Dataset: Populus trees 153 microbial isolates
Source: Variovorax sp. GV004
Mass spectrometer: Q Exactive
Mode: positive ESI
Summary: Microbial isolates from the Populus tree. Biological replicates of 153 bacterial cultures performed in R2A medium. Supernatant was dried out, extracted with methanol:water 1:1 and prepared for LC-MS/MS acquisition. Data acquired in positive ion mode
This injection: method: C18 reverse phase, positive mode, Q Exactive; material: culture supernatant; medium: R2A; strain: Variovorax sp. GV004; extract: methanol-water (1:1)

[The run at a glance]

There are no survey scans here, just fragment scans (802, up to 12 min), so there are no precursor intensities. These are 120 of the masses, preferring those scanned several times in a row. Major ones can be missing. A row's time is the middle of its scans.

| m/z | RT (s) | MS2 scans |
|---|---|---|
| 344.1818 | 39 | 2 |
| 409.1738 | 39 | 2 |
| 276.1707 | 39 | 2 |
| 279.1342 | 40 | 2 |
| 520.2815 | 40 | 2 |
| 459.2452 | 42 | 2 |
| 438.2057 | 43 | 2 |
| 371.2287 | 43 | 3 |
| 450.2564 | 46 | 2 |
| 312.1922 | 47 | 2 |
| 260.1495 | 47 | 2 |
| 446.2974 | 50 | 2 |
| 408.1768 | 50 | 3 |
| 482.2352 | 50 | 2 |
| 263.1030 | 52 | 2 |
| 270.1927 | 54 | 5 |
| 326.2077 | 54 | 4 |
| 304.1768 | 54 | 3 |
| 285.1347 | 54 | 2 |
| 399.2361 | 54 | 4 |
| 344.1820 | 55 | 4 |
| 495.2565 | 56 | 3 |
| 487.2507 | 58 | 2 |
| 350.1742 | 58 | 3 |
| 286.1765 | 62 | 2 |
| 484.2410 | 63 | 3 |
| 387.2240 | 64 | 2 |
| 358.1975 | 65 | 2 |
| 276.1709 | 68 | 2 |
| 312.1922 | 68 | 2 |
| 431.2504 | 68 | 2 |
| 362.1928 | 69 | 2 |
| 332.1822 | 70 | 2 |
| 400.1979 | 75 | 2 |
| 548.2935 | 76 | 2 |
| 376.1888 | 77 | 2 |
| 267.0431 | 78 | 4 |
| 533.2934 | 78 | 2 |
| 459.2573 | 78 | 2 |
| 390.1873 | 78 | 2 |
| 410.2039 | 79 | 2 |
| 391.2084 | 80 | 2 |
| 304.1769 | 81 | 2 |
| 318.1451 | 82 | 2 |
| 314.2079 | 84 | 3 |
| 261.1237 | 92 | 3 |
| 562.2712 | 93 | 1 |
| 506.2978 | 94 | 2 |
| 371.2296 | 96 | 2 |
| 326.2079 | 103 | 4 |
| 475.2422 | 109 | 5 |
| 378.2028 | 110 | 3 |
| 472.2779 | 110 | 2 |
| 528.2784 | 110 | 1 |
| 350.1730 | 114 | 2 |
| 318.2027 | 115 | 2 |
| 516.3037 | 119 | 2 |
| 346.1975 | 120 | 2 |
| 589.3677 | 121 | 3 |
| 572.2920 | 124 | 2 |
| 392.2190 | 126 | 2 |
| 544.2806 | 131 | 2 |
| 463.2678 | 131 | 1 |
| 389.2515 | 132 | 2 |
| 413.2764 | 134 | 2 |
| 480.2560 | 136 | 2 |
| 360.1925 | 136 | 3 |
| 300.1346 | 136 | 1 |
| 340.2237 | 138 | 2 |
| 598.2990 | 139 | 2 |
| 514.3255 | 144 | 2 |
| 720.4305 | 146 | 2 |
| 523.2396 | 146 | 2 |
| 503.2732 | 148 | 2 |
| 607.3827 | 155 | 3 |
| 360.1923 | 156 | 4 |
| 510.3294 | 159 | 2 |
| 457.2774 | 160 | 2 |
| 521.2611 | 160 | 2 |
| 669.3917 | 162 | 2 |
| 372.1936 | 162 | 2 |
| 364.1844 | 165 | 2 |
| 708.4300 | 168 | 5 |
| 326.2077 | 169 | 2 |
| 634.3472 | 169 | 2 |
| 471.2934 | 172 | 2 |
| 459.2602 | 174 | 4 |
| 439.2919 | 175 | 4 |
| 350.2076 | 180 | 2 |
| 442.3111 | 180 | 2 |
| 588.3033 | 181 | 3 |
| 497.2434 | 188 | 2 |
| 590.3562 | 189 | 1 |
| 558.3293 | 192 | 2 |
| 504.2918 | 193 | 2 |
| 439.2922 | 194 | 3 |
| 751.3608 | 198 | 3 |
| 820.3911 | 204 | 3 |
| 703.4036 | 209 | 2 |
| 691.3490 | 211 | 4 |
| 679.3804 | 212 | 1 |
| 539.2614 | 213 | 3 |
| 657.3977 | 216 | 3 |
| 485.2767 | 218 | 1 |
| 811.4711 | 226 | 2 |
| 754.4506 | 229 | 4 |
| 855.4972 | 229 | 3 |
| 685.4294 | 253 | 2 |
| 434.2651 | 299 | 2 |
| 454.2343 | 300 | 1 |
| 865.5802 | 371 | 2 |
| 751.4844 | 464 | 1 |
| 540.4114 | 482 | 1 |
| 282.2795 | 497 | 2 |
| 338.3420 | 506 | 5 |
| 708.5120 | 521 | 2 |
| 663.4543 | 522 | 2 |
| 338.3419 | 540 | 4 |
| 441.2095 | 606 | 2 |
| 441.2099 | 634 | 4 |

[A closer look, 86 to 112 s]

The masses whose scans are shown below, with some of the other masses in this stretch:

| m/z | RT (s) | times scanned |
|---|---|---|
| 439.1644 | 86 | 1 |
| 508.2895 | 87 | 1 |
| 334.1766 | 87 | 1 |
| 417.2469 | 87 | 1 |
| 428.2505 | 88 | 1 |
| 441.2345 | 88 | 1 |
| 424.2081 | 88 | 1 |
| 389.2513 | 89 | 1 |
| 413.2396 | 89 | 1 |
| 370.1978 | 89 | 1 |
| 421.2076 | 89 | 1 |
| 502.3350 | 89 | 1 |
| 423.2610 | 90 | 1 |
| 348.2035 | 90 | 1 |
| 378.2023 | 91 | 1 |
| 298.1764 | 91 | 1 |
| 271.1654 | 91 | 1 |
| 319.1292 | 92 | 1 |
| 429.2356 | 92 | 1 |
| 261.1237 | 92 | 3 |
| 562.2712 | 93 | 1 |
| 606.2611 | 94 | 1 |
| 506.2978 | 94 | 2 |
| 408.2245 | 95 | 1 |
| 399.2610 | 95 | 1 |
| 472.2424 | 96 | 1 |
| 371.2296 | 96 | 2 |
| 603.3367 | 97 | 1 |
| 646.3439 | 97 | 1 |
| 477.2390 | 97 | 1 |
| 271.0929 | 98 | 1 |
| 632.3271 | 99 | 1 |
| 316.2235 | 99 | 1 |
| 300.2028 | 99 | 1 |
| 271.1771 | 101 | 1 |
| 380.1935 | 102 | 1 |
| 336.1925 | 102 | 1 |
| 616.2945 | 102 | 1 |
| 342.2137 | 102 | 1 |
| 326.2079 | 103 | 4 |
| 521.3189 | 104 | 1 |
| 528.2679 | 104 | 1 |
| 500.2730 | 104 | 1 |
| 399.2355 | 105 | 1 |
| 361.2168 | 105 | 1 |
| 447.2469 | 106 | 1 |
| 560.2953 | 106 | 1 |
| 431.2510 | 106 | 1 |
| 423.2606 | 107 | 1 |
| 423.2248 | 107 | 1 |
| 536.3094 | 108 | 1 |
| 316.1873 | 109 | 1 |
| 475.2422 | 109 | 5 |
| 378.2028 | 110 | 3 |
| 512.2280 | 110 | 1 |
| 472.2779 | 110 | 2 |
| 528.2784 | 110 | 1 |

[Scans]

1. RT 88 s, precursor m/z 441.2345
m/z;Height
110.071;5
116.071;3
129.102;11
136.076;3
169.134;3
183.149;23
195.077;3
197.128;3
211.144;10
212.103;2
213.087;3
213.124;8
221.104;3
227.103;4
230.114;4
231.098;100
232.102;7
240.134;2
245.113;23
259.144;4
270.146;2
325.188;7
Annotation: Composition C20H33N4O7+; not identified further. Another ion of the same compound would help confirm this.

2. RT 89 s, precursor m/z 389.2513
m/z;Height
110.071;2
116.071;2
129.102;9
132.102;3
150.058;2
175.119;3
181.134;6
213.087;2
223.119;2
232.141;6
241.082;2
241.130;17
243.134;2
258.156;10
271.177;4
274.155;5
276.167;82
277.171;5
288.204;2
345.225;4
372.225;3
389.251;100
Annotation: Assigned ions: 276.167 C10H22N5O4+, 258.156 C10H20N5O3+, 241.130 C10H17N4O3+, 232.141 C8H18N5O3+. Ion C16H33N6O5+, likely [M+H]+ of C16H32N6O5; structure open. Likely class: Polypeptides.

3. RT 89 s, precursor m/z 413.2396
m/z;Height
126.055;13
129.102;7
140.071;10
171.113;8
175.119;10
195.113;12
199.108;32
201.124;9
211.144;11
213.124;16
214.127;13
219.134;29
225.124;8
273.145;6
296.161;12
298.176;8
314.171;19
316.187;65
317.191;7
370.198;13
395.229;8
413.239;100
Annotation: Ion C19H33N4O6+, likely [M+H]+ of C19H32N4O6; structure open. Likely class: Polypeptides.
Chance of each structure for C19H32N4O6 [M+H]+:
CC(C)C(NC(=O)C(NC(=O)C1CCCN1C(=O)C1CCCN1)C(C)O)C(=O)O (in silico): 20%
something else: 80%

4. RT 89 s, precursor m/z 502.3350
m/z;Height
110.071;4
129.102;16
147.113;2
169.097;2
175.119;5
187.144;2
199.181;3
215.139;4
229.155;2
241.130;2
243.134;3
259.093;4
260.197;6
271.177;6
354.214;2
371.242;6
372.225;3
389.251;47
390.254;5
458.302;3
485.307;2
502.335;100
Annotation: Ion C22H44N7O6+, likely [M+H]+ of C22H43N7O6; structure open.

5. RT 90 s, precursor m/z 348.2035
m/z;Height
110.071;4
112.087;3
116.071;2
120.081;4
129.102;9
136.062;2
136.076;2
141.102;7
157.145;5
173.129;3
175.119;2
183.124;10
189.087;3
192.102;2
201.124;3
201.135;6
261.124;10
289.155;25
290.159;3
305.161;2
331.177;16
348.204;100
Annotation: Fragment formulas: 331.177 C17H23N4O3+, 289.155 C16H21N2O3+, 261.124 C14H17N2O3+. Level 4: C17H25N5O3 | [M+H]+.

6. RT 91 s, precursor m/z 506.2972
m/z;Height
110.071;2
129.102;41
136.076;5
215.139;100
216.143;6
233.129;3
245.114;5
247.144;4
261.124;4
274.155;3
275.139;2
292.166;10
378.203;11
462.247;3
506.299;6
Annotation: Assigned ions: 378.203 C19H28N3O5+, 292.166 C15H22N3O3+, 245.114 C10H17N2O5+, 215.139 C10H19N2O3+. Ion C25H40N5O6+, likely [M+H]+ of C25H39N5O6; structure open. Likely class: Polypeptides.
Chance of each structure for C25H39N5O6 [M+H]+:
CC(C)C(NC(=O)C1CCCN1C(=O)C(Cc1ccc(O)cc1)NC(=O)C(N)CCCCN)C(=O)O (in silico): 21%
something else: 79%

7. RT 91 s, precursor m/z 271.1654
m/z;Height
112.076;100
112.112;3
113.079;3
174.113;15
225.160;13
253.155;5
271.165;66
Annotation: Ion C13H23N2O4+, likely [M+H]+ of C13H22N2O4; structure open. Likely class: Carboxylic acids and derivatives.

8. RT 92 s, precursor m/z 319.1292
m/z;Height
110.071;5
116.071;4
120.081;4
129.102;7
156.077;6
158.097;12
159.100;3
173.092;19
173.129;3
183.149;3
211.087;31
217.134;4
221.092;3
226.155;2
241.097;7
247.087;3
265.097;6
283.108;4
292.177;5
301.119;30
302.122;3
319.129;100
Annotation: Ion formula probably C16H19N2O5+.

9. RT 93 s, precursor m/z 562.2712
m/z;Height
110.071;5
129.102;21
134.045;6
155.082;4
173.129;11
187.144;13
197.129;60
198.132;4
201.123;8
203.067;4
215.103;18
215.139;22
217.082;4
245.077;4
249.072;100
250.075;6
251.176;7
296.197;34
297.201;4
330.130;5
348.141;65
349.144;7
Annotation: Ion C23H40N5O11+, likely [M+H]+ of C23H39N5O11; structure open.

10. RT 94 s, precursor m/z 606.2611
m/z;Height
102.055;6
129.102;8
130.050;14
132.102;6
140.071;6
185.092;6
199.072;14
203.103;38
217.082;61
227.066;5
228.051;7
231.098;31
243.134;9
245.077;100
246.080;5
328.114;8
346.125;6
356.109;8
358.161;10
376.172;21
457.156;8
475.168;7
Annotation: Ion C24H40N5O13+, likely [M+H]+ of C24H39N5O13; structure open.

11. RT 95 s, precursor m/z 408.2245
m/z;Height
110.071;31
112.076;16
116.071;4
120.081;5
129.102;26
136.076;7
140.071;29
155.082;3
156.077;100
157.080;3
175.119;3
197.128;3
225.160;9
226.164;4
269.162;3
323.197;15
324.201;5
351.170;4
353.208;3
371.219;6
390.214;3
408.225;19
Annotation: Ion C19H30N5O5+, likely [M+H]+ of C19H29N5O5; structure open.
Chance of each structure for C19H29N5O5 [M+H]+:
CCC(C)C(NC(=O)C1CCCN1C(C)=O)C(=O)NC(Cc1cnc[nH]1)C(=O)O (in silico): 8%
CCCCCC=CC(=O)NC(CCC(N)=O)C(=O)NC(Cc1cnc[nH]1)C(=O)O (in silico): 3%
something else: 89%

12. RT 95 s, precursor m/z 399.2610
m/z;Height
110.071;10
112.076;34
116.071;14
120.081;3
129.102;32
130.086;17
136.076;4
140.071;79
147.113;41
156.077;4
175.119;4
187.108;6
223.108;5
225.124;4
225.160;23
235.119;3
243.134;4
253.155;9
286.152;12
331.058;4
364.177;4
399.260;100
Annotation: Ion C19H35N4O5+, likely [M+H]+ of C19H34N4O5; structure open.

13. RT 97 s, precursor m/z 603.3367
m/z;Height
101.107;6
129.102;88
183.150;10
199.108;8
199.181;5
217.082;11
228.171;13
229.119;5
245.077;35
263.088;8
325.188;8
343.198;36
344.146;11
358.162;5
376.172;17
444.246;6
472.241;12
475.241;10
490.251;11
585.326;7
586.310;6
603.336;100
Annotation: Ion C26H47N6O10+, likely [M+H]+ of C26H46N6O10; structure open.

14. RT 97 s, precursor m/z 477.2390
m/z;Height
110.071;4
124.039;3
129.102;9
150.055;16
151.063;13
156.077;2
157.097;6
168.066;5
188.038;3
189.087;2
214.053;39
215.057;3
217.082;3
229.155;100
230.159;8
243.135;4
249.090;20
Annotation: Composition C20H37N4O7S+; not identified further. Likely class: Polypeptides.

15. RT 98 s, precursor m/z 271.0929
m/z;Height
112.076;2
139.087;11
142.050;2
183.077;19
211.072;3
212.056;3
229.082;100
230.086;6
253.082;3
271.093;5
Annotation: Ion C11H15N2O6+, likely [M+H]+ of C11H14N2O6; structure open. Likely class: Carboxylic acids and derivatives.

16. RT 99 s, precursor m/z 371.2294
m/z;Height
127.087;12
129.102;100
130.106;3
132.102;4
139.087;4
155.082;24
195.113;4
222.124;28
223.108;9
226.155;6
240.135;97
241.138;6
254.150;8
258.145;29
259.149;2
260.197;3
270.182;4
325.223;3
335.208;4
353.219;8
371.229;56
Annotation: Fragments: 258.145 C11H20N3O4+, 240.135 C11H18N3O3+, 222.124 C11H16N3O2+, 155.082 C7H11N2O2+. Composition C17H31N4O5+; not identified further.

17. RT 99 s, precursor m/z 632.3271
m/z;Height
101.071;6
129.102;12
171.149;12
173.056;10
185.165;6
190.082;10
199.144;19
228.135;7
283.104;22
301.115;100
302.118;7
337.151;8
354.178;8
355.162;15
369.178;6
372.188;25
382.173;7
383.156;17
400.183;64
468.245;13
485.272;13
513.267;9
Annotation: Ion C26H46N7O11+, likely [M+H]+ of C26H45N7O11; structure open.

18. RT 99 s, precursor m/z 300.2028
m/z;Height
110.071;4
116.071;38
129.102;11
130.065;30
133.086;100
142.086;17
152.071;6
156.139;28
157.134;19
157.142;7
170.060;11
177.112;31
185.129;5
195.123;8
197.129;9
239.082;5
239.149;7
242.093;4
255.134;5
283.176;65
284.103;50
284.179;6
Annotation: Fragment formulas: 283.176 C12H27O7+, 133.086 C6H13O3+. Composition C12H30NO7+; not identified further.

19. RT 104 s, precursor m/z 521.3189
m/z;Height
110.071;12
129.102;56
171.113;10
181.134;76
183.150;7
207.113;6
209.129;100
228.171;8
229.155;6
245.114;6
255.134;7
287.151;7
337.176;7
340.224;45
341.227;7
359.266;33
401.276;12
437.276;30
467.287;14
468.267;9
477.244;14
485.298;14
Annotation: Peaks explained: 359.266 C17H35N4O4+, 340.224 C17H30N3O4+, 209.129 C11H17N2O2+, 181.134 C10H17N2O+. Ion formula probably C23H45N4O9+.

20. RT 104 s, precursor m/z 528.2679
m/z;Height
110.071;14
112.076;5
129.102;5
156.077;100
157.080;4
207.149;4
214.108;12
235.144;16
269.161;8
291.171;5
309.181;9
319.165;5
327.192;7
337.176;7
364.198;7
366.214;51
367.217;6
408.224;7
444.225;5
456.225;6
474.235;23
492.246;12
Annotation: Ion C23H38N5O9+, likely [M+H]+ of C23H37N5O9; structure open.

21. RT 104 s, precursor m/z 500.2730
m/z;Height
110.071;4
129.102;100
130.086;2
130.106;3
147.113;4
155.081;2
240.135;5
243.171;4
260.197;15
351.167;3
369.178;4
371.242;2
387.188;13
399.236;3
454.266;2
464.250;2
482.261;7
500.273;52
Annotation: Fragments: 482.261 C22H36N5O7+, 387.188 C16H27N4O7+, 260.197 C12H26N3O3+. Ion formula probably C22H38N5O8+.

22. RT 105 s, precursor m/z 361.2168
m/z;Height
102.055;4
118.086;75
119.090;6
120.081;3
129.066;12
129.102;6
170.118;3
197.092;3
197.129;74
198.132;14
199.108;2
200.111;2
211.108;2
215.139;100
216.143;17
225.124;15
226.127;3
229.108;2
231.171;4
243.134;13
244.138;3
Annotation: Ion formula probably C16H30N3O6+. The selected precursor is its M+1 isotope peak.

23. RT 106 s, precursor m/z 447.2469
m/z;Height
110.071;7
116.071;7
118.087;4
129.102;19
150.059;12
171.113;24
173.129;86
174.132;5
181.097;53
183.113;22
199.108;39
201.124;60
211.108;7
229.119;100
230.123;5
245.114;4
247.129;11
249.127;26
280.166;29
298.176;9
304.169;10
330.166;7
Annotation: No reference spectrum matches. No confident formula. Small ions: 173.129 C8H17N2O2+, 171.113 C8H15N2O2+, 116.071 C5H10NO2+, 110.071 C5H8N3+.

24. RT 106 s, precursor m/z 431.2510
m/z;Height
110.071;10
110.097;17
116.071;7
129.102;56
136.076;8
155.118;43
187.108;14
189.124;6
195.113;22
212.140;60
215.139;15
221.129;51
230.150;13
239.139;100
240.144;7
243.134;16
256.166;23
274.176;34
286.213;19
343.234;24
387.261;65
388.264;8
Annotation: Ion C19H35N4O7+, likely [M+H]+ of C19H34N4O7; structure open. A better scan would help confirm this.

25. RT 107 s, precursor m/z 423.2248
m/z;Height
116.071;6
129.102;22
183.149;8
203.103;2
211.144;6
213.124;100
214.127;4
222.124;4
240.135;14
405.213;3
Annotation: Tentatively Glu-Lys-Phe, NCCCCC(NC(=O)C(N)CCC(=O)O)C(=O)NC(Cc1ccccc1)C(=O)O or a related isomer (C20H30N4O6, [M+H]+).
Chance of each structure for C20H30N4O6 [M+H]+:
Glu-Lys-Phe, NCCCCC(NC(=O)C(N)CCC(=O)O)C(=O)NC(Cc1ccccc1)C(=O)O: 22%
something else: 78%

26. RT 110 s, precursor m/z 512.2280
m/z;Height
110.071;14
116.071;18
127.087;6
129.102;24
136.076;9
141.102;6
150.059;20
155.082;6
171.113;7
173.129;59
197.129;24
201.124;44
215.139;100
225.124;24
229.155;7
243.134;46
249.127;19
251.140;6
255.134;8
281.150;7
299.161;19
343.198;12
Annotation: Ion C20H38N3O10S+, likely [M+H]+ of C20H37N3O10S; structure open.

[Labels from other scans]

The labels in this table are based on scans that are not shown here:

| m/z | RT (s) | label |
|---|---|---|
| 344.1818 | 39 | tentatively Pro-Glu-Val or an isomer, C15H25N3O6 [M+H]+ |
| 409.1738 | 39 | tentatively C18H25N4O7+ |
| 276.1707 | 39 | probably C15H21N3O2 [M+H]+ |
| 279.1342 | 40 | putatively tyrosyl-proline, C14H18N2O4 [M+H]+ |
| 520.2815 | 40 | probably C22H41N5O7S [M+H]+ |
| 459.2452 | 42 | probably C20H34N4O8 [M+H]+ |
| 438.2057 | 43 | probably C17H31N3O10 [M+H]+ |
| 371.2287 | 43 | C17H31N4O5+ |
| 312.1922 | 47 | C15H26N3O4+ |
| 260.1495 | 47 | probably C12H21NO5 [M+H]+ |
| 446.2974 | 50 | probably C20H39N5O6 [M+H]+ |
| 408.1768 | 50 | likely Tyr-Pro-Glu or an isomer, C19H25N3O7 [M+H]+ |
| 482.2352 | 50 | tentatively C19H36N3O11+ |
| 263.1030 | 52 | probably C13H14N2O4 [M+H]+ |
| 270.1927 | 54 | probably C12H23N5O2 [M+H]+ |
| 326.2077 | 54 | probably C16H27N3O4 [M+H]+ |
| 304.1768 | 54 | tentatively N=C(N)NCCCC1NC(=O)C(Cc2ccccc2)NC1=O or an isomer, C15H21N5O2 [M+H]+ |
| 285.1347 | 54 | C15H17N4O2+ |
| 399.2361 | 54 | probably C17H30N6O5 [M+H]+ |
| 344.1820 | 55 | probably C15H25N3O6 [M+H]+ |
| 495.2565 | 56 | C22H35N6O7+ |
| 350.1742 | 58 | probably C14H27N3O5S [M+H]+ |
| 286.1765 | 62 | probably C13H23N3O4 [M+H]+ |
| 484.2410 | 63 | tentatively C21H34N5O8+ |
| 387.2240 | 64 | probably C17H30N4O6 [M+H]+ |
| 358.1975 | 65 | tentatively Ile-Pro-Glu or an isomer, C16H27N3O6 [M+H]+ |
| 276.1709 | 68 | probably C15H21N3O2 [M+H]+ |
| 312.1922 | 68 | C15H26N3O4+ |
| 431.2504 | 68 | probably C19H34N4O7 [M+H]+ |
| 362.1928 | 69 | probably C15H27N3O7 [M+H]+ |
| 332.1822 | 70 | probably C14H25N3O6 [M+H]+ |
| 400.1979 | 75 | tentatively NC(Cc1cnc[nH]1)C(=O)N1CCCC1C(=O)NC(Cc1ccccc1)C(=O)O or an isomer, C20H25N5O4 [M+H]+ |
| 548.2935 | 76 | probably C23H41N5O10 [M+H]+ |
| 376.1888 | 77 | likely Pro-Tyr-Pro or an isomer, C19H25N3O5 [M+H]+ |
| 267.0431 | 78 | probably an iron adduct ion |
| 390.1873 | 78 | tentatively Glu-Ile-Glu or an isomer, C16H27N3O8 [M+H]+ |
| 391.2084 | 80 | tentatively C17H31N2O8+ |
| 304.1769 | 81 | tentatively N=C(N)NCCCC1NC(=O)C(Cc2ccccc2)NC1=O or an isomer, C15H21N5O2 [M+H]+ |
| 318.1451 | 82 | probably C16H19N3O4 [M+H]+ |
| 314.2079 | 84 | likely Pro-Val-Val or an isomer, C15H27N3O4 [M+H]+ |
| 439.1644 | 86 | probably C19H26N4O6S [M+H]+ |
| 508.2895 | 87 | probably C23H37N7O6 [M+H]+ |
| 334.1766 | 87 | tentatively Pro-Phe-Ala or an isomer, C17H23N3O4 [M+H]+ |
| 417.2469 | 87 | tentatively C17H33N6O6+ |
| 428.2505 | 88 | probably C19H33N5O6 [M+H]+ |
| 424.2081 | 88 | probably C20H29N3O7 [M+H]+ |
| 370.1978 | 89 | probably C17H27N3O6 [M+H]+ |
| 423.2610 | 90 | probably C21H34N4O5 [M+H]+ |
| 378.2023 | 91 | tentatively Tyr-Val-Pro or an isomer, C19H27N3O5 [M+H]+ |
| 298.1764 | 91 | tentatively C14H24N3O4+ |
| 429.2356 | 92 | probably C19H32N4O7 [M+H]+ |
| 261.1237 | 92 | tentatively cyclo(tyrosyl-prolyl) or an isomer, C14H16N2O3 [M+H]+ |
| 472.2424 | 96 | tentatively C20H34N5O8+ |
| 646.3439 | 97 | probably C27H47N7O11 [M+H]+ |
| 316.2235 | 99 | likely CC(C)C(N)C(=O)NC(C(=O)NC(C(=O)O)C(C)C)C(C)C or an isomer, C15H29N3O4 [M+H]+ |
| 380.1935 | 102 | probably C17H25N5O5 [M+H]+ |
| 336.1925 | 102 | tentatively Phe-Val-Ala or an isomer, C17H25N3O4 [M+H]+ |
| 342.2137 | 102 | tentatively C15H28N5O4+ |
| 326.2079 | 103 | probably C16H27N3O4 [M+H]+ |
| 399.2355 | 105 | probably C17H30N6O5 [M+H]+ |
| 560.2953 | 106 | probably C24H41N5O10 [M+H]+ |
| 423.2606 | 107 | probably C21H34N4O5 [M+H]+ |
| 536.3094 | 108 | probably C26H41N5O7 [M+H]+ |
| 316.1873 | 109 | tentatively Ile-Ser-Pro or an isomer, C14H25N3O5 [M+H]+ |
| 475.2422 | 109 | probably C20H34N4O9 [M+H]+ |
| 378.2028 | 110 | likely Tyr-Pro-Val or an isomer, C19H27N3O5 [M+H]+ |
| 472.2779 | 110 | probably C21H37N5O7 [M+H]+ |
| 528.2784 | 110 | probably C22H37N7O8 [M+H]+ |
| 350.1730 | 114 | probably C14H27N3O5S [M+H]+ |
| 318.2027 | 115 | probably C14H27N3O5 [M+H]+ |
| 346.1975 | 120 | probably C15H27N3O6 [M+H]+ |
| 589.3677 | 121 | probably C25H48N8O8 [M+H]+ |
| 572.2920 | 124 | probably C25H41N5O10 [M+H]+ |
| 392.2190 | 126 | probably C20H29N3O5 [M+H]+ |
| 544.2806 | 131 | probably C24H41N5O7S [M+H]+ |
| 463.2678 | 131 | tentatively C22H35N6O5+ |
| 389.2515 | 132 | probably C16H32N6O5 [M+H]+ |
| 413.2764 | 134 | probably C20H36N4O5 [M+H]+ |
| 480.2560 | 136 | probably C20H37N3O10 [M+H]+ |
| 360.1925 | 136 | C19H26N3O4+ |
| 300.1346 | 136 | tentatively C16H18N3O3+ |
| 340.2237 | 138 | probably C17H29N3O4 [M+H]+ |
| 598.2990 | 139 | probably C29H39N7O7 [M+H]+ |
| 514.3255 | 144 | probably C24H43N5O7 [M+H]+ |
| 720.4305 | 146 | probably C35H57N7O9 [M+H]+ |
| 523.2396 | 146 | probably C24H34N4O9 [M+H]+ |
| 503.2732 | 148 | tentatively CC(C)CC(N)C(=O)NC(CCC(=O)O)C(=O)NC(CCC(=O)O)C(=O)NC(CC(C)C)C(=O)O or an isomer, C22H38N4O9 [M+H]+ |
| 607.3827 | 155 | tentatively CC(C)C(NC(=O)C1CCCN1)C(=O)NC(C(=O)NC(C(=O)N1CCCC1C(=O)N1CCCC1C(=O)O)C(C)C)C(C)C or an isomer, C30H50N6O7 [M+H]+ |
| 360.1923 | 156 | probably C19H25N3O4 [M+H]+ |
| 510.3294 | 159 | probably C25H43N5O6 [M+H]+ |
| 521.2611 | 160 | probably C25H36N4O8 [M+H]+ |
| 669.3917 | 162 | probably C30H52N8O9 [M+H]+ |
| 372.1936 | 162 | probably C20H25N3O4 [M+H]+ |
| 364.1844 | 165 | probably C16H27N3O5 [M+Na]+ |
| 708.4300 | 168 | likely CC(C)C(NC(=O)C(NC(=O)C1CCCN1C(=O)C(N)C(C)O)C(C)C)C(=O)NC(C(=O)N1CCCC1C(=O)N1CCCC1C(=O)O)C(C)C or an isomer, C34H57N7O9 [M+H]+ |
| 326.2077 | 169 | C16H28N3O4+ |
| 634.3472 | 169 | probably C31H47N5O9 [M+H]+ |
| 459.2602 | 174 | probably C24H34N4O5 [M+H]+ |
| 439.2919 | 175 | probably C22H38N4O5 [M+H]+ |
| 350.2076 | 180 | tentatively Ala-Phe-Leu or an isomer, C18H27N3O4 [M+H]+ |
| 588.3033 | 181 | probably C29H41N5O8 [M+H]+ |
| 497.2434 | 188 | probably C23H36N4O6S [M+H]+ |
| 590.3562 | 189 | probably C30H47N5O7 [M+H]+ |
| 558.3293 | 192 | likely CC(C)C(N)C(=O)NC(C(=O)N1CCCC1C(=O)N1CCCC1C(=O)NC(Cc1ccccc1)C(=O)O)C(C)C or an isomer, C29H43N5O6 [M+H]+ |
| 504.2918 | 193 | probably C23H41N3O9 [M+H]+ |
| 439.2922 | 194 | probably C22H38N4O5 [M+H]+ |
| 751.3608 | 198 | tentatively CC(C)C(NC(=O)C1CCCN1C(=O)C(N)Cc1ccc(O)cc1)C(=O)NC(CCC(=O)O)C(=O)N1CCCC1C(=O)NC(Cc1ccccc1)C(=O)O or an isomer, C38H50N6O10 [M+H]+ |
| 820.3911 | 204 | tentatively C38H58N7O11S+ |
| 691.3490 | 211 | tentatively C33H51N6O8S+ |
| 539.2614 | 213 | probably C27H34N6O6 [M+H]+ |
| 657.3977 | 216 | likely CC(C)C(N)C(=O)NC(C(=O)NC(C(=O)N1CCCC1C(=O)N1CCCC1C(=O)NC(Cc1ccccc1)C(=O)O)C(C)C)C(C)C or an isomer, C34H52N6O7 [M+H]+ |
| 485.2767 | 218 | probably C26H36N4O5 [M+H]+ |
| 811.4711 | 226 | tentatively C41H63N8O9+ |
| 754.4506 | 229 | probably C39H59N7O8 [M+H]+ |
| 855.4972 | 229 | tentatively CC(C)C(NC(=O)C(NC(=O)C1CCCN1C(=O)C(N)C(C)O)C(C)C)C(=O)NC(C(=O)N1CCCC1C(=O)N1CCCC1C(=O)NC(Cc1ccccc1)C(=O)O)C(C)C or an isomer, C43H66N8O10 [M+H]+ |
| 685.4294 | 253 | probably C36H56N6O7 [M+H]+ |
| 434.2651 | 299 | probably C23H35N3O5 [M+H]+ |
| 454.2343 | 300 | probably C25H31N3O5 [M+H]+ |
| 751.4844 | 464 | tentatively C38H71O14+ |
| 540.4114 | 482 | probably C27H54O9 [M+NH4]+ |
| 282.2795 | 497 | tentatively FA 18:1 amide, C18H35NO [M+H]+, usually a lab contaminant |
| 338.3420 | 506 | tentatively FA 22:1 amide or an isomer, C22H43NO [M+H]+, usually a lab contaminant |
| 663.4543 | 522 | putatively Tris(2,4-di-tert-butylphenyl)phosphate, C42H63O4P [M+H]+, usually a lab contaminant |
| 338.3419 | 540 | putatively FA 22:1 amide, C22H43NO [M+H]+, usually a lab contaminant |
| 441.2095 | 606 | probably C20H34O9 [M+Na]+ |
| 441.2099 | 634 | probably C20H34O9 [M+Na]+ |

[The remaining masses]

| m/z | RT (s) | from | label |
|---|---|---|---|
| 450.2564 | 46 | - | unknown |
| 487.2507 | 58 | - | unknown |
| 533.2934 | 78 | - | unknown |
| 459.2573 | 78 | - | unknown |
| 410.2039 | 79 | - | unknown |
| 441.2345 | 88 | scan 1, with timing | probably [M+NH4]+ of the molecule that gives 424.2081 (C20H29N3O7) |
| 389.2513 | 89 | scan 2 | probably C16H32N6O5 [M+H]+ |
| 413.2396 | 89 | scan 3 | probably C19H32N4O6 [M+H]+ |
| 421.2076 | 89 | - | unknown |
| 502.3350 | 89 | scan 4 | probably C22H43N7O6 [M+H]+ |
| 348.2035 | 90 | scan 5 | probably C17H25N5O3 [M+H]+ |
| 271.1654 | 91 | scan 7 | probably C13H22N2O4 [M+H]+ |
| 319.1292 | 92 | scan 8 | tentatively C16H19N2O5+ |
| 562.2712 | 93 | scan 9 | probably C23H39N5O11 [M+H]+ |
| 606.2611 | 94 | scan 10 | probably C24H39N5O13 [M+H]+ |
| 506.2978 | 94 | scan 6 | probably C25H39N5O6 [M+H]+ |
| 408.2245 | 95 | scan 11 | probably C19H29N5O5 [M+H]+ |
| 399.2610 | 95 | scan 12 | probably C19H34N4O5 [M+H]+ |
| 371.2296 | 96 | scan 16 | C17H31N4O5+ |
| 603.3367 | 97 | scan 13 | probably C26H46N6O10 [M+H]+ |
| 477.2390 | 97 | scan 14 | C20H37N4O7S+ |
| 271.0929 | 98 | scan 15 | probably C11H14N2O6 [M+H]+ |
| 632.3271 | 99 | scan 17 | probably C26H45N7O11 [M+H]+ |
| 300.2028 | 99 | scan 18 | C12H30NO7+ |
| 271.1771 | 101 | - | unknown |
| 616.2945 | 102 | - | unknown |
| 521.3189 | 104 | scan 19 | tentatively C23H45N4O9+ |
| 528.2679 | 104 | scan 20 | probably C23H37N5O9 [M+H]+ |
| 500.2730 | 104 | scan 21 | tentatively C22H38N5O8+ |
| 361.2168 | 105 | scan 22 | perhaps an isotope peak of C16H30N3O6+ |
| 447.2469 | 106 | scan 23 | unknown |
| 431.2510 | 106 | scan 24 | probably C19H34N4O7 [M+H]+ |
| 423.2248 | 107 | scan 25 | tentatively Glu-Lys-Phe or an isomer, C20H30N4O6 [M+H]+ |
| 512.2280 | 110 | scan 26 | probably C20H37N3O10S [M+H]+ |
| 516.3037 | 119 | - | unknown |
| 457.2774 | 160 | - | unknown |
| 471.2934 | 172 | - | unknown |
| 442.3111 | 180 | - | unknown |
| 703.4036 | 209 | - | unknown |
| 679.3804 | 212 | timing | probably [M+Na]+ of the molecule that gives 657.3977 (C34H52N6O7) |
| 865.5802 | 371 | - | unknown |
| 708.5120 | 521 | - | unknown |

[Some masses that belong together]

- At 88 s, 2 masses probably come from one molecule, C20H29N3O7: 424.2081 [M+H]+ and 441.2345 [M+NH4]+.
- At 216 s, 2 masses probably come from one molecule, likely CC(C)C(N)C(=O)NC(C(=O)NC(C(=O)N1CCCC1C(=O)N1CCCC1C(=O)NC(Cc1ccccc1)C(=O)O)C(C)C)C(C)C or an isomer (C34H52N6O7): 657.3977 [M+H]+ and 679.3804 [M+Na]+.